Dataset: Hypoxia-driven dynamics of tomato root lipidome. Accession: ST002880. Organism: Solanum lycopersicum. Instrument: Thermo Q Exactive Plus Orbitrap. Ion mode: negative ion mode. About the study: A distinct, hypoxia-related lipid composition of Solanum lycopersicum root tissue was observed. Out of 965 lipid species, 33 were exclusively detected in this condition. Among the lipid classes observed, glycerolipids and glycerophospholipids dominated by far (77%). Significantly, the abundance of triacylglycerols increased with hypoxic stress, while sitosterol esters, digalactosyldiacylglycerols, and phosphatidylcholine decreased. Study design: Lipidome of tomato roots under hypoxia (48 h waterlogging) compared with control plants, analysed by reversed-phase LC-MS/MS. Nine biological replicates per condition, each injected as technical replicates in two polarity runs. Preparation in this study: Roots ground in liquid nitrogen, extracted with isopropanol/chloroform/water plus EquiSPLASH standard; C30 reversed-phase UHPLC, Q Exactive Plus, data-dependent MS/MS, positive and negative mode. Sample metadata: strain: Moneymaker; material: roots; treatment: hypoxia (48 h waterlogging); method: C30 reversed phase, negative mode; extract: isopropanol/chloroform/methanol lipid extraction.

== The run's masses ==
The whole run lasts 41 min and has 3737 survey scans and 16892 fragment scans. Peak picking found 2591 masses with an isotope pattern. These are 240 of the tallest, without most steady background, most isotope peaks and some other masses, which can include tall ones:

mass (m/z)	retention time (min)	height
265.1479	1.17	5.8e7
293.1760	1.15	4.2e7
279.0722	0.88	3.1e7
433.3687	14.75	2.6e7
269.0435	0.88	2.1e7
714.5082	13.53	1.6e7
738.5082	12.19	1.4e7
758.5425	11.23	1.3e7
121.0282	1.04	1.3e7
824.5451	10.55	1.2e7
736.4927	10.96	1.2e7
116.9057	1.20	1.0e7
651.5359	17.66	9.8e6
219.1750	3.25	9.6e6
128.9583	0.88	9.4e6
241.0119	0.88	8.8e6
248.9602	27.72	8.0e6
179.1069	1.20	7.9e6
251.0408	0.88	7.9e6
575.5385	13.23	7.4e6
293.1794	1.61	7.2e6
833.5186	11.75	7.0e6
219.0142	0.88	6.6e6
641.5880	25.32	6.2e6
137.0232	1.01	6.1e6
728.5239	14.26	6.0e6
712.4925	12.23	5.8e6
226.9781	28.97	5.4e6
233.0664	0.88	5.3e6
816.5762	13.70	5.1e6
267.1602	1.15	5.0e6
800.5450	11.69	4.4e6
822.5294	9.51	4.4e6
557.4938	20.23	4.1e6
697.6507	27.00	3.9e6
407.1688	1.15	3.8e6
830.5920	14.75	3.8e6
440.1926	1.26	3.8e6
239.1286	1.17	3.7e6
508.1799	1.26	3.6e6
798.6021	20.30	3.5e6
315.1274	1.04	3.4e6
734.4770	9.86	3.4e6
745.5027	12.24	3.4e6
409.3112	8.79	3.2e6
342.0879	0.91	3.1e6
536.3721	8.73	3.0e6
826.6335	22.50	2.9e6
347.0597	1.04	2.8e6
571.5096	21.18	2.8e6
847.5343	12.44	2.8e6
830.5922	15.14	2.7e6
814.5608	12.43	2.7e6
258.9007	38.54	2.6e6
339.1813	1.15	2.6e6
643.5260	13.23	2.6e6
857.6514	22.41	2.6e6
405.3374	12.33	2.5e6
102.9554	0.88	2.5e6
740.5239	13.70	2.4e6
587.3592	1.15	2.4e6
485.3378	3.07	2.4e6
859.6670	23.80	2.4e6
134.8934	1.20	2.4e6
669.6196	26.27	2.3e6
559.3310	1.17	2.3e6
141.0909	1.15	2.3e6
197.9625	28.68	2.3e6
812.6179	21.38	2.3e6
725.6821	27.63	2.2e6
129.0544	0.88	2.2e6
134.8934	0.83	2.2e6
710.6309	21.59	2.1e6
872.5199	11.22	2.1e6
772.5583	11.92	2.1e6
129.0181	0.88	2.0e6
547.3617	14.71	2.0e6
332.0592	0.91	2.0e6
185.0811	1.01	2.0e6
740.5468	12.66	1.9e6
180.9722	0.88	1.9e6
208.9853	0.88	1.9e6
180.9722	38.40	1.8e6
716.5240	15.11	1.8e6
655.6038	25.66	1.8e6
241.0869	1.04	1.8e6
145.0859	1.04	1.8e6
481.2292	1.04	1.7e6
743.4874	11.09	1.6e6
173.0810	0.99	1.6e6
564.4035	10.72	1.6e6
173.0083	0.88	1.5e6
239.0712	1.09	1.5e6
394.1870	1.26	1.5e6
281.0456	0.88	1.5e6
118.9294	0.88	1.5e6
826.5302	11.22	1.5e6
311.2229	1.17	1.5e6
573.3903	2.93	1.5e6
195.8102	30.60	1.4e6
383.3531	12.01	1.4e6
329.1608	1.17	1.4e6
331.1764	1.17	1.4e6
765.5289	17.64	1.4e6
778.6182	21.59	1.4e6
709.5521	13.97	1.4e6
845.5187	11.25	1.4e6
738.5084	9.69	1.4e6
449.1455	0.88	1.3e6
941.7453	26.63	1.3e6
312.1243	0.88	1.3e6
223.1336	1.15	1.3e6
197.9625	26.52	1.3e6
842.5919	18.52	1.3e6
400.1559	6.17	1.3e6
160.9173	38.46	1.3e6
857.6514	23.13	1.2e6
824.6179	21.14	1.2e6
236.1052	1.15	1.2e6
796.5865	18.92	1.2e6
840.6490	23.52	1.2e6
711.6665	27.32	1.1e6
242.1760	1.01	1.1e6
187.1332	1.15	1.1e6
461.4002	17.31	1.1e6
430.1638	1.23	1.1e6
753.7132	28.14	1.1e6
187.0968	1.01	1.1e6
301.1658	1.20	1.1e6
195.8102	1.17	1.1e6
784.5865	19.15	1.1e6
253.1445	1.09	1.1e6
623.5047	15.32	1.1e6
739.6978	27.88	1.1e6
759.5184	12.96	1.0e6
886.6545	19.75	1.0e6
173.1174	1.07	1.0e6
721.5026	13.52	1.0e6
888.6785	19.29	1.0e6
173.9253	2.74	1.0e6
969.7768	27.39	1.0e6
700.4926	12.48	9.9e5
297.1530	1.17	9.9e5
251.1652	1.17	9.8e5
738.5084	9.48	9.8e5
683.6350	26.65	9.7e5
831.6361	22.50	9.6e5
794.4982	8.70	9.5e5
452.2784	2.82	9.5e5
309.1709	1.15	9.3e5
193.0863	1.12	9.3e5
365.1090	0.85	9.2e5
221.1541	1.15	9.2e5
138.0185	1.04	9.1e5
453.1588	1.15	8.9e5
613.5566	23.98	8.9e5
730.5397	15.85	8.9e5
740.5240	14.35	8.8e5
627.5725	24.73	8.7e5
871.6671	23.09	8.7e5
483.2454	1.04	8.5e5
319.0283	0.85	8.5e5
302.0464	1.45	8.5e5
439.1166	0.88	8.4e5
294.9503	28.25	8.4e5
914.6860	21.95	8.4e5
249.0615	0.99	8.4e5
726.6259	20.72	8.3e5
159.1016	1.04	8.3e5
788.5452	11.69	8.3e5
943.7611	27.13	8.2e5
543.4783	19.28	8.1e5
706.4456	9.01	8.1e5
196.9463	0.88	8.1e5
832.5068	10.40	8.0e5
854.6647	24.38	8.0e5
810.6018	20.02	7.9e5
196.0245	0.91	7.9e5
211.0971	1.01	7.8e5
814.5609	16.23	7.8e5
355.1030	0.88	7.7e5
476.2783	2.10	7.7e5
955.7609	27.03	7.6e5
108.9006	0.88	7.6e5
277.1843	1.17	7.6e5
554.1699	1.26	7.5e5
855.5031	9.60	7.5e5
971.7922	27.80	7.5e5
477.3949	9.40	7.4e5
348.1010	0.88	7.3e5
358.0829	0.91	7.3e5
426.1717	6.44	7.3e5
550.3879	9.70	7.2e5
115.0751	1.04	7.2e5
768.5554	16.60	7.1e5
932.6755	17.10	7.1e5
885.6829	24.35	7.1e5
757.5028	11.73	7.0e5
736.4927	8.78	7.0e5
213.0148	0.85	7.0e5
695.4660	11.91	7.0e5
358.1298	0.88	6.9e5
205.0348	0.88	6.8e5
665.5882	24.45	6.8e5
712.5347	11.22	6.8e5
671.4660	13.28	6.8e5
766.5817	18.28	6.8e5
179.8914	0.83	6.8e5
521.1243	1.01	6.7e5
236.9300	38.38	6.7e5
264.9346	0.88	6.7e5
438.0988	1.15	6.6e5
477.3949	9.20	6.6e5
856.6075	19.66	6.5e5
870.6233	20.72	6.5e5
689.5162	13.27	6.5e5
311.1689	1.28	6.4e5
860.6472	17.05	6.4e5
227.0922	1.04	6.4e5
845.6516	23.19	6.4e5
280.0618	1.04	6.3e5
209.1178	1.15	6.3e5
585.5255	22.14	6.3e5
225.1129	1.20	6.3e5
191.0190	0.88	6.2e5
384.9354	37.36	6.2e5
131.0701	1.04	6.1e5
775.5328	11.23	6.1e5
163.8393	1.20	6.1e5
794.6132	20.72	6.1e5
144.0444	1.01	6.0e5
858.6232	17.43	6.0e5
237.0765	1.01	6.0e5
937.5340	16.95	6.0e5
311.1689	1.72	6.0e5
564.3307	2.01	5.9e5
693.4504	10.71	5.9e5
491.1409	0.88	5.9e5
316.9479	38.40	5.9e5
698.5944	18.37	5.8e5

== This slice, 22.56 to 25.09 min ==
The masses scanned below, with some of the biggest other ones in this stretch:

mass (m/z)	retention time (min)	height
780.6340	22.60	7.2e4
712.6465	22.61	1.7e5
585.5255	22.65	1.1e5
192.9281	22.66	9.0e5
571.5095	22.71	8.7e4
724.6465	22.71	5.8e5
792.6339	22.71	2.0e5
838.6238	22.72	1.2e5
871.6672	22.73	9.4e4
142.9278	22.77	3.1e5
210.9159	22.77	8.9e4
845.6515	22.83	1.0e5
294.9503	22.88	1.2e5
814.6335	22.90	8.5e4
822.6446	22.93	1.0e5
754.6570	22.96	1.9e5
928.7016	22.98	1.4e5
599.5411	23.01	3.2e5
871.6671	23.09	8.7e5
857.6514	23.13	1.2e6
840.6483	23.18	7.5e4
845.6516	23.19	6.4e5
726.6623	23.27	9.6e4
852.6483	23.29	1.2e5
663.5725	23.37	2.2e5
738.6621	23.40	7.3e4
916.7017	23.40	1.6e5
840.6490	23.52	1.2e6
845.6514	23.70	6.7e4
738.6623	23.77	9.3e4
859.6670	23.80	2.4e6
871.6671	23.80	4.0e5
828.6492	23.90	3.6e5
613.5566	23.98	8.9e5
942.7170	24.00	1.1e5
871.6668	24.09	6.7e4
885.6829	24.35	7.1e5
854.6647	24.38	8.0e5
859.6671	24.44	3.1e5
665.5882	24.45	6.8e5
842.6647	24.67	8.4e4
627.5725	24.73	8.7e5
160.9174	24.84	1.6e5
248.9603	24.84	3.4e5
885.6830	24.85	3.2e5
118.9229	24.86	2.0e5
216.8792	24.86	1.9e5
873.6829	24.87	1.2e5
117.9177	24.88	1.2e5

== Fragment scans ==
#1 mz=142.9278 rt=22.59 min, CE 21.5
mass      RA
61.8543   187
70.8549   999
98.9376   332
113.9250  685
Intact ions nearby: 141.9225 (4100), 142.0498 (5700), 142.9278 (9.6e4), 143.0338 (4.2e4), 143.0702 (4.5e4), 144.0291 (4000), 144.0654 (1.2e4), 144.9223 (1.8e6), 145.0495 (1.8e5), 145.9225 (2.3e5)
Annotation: Likely inorganic or metal-containing ion. A better scan would help confirm this. Confidence 0.78.

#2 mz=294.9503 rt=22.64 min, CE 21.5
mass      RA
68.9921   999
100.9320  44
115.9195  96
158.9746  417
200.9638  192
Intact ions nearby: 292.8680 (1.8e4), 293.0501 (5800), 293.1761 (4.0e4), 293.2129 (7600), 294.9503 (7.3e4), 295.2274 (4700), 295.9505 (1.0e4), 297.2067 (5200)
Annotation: Likely inorganic or metal-containing ion. Confidence 0.65.

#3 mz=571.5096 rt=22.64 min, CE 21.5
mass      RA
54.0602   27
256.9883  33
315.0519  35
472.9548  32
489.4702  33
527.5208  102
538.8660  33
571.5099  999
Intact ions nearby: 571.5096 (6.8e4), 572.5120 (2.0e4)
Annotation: Ion formula probably C38H67O3-. A better scan would help confirm this.

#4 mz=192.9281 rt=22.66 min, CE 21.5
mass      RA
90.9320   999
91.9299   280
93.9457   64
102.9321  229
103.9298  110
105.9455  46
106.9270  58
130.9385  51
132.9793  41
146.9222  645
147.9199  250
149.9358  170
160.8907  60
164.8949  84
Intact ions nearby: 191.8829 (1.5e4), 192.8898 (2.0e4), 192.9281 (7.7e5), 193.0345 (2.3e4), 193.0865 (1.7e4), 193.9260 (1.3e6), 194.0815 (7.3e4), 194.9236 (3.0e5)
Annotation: Likely inorganic or metal-containing ion. Confidence 0.80.

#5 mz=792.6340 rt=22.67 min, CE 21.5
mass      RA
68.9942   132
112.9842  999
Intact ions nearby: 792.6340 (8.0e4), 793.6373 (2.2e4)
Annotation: Ion formula probably C45H87NNaO8-. Another ion of the same compound would help confirm this.

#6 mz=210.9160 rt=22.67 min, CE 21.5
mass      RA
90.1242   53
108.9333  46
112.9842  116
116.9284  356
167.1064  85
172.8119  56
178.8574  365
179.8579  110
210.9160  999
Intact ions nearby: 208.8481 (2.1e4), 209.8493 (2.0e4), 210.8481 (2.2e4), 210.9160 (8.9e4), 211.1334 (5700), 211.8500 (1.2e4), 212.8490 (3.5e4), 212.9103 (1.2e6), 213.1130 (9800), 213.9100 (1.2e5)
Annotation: Likely inorganic or metal-containing ion. Confidence 0.80.

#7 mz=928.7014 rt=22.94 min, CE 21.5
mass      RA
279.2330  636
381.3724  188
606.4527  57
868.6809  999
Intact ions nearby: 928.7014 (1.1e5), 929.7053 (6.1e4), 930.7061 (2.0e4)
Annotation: Fragments are those of a phosphatidylcholine. Mass fits PC 18:2_25:0, C51H98NO8P, as [M+HCOO]-.
Annotated peaks: 279.2330 C18H31O2-; 868.6809 C50H95NO8P- (loss of C2H4O2)

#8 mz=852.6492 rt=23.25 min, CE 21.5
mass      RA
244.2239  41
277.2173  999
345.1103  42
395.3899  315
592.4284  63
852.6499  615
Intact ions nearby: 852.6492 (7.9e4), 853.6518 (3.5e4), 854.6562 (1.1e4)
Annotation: Likely formula C49H92NO8P ([M-H]-, ion C49H91NO8P-). Confidence 0.99. Class: Glycerophospholipids.
Annotated peaks: 277.2173 C18H29O2-; 345.1103 C15H22O7P-; 395.3899 C26H51O2-; 852.6499 C49H91NO8P- precursor

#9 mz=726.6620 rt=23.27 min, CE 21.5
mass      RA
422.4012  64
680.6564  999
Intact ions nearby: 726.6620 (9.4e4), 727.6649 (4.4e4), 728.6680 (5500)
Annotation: Ion formula C44H88NO6-; adduct and structure open. Confidence 1.00. Class: Sphingolipids.
Annotated peaks: 422.4012 C27H52NO2-; 680.6564 C43H86NO4- (loss of CH2O2)

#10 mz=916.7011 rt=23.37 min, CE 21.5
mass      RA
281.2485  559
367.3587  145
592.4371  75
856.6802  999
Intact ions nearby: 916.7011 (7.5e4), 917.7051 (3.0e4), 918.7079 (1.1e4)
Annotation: PC 18:1_24:0, C50H98NO8P, [M+HCOO]-; phosphatidylcholine by its class-specific fragments.
Annotated peaks: 281.2485 C18H33O2-; 367.3587 C24H47O2-; 856.6802 C49H95NO8P- (loss of C2H4O2)

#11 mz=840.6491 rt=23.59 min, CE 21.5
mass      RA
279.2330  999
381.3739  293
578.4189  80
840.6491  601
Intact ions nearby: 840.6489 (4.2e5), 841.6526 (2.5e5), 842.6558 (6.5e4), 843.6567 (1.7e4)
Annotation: Lipid: PE 18:2_25:0 (C48H92NO8P, [M-H]-).
Annotated peaks: 279.2330 C18H31O2-; 381.3739 C25H49O2-; 578.4189 C30H61NO7P-; 840.6491 C48H91NO8P- precursor

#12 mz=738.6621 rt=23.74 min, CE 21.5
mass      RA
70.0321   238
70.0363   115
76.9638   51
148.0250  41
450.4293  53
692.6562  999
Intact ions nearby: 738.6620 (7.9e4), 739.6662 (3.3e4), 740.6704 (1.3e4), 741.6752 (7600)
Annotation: Ion formula C45H88NO6-; adduct and structure open. Confidence 0.96. Class: Sphingolipids.
Annotated peaks: 148.0250 C4H6NO5-; 692.6562 C44H86NO4- (loss of CH2O2)

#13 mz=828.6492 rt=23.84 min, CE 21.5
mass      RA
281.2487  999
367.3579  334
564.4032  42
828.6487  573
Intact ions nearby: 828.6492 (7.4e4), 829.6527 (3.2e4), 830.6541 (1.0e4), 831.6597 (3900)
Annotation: Likely formula C47H92NO8P ([M-H]-, ion C47H91NO8P-). Confidence 1.00. Class: Glycerophospholipids.
Annotated peaks: 281.2487 C18H33O2-; 367.3579 C24H47O2-; 564.4032 C29H59NO7P-; 828.6487 C47H91NO8P- precursor

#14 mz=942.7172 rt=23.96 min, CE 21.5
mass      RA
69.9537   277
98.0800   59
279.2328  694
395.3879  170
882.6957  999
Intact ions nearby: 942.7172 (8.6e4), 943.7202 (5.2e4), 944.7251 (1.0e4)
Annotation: The fragments point to phosphatidylcholine: PC 18:2_26:0, C52H100NO8P, [M+HCOO]-.
Annotated peaks: 279.2328 C18H31O2-; 882.6957 C51H97NO8P- (loss of C2H4O2)

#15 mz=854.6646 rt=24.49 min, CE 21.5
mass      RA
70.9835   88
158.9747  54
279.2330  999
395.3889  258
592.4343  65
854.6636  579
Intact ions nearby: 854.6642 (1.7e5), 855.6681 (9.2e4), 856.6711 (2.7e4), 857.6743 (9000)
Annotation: [M-H]- of PE 18:2_26:0, C49H94NO8P (rule-based lipid annotation). Double-bond positions are not determined.
Annotated peaks: 279.2330 C18H31O2-; 395.3889 C26H51O2-; 592.4343 C31H63NO7P-; 854.6636 C49H93NO8P- precursor

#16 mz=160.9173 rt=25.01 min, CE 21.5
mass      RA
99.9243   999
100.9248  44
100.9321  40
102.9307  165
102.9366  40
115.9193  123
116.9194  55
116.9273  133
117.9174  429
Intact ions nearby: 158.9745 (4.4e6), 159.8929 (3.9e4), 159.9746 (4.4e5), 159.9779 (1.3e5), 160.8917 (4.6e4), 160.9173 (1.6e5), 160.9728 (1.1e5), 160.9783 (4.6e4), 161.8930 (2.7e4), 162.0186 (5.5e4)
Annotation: Likely inorganic or metal-containing ion. Confidence 0.80. The spectrum may be mixed.

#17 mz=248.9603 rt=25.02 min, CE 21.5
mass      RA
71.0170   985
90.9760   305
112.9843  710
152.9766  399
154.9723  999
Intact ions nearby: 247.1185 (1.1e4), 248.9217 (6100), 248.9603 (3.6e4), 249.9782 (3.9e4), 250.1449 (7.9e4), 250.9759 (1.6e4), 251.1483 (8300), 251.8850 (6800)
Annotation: Likely inorganic or metal-containing ion. Confidence 0.65.

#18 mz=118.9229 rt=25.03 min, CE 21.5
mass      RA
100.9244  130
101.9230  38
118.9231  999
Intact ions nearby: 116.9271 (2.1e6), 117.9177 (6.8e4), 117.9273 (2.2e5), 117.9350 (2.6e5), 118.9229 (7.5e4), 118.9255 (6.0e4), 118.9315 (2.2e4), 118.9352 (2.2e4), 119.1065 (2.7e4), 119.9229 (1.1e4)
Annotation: Likely inorganic or metal-containing ion. A better scan would help confirm this. Confidence 0.78. The spectrum may be mixed.

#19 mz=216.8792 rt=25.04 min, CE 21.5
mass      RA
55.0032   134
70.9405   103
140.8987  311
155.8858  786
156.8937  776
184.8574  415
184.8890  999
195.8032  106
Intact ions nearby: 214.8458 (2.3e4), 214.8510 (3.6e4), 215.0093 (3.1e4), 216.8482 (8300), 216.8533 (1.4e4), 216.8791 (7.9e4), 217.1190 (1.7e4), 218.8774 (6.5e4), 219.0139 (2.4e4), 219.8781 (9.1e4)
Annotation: Likely inorganic or metal-containing ion. Confidence 0.80.

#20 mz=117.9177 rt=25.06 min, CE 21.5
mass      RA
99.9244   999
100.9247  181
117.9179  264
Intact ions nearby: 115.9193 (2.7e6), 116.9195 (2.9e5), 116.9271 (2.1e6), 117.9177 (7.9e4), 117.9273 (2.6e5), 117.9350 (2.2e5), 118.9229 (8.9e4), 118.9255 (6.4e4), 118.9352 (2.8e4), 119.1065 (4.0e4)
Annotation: Likely inorganic or metal-containing ion. A better scan would help confirm this. Confidence 0.78. The spectrum may be mixed.

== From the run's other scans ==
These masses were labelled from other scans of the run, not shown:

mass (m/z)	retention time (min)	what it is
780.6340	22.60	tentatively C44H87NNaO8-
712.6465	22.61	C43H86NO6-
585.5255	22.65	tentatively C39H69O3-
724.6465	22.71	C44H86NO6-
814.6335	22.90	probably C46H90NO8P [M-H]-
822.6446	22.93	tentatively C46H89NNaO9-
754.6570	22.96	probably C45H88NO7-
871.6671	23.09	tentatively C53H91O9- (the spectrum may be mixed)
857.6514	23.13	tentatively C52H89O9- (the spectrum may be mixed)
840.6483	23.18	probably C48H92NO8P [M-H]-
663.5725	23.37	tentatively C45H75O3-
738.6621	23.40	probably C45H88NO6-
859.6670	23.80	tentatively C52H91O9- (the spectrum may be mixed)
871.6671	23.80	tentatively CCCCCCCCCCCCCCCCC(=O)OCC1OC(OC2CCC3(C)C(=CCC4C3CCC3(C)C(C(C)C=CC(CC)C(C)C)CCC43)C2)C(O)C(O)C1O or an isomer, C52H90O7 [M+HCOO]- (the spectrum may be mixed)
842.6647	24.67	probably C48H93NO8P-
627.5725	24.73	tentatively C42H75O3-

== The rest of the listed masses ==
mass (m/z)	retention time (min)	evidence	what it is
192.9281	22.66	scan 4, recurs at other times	probably an inorganic or metal-containing ion (perhaps background, or a peak's tail)
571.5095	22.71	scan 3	tentatively C38H67O3-
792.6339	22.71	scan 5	tentatively C45H87NNaO8-
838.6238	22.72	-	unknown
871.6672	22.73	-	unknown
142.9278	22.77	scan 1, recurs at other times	probably an inorganic or metal-containing ion (perhaps background, or a peak's tail)
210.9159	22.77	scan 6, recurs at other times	probably an inorganic or metal-containing ion (perhaps background, or a peak's tail)
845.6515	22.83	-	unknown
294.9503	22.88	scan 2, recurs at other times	probably an inorganic or metal-containing ion (perhaps background, or a peak's tail)
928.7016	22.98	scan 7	PC 18:2_25:0, C51H98NO8P [M+HCOO]-
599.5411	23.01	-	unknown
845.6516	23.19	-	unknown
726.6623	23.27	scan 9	C44H88NO6-
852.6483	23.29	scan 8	probably C49H92NO8P [M-H]-
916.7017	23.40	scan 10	PC 18:1_24:0, C50H98NO8P [M+HCOO]-
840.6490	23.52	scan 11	PE 18:2_25:0, C48H92NO8P [M-H]-
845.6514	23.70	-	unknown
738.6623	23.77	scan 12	C45H88NO6-
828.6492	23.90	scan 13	probably C47H92NO8P [M-H]-
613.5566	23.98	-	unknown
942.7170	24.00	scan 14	PC 18:2_26:0, C52H100NO8P [M+HCOO]-
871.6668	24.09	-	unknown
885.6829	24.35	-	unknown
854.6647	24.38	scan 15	PE 18:2_26:0, C49H94NO8P [M-H]-
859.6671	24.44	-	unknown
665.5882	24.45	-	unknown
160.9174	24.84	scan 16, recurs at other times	probably an inorganic or metal-containing ion (perhaps background, or a peak's tail)
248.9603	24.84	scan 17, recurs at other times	probably an inorganic or metal-containing ion (perhaps background, or a peak's tail)
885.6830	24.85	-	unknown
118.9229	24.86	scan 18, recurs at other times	probably an inorganic or metal-containing ion (perhaps background, or a peak's tail)
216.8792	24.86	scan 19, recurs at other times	probably an inorganic or metal-containing ion (perhaps background, or a peak's tail)
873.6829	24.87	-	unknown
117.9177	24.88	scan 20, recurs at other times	probably an inorganic or metal-containing ion (perhaps background, or a peak's tail)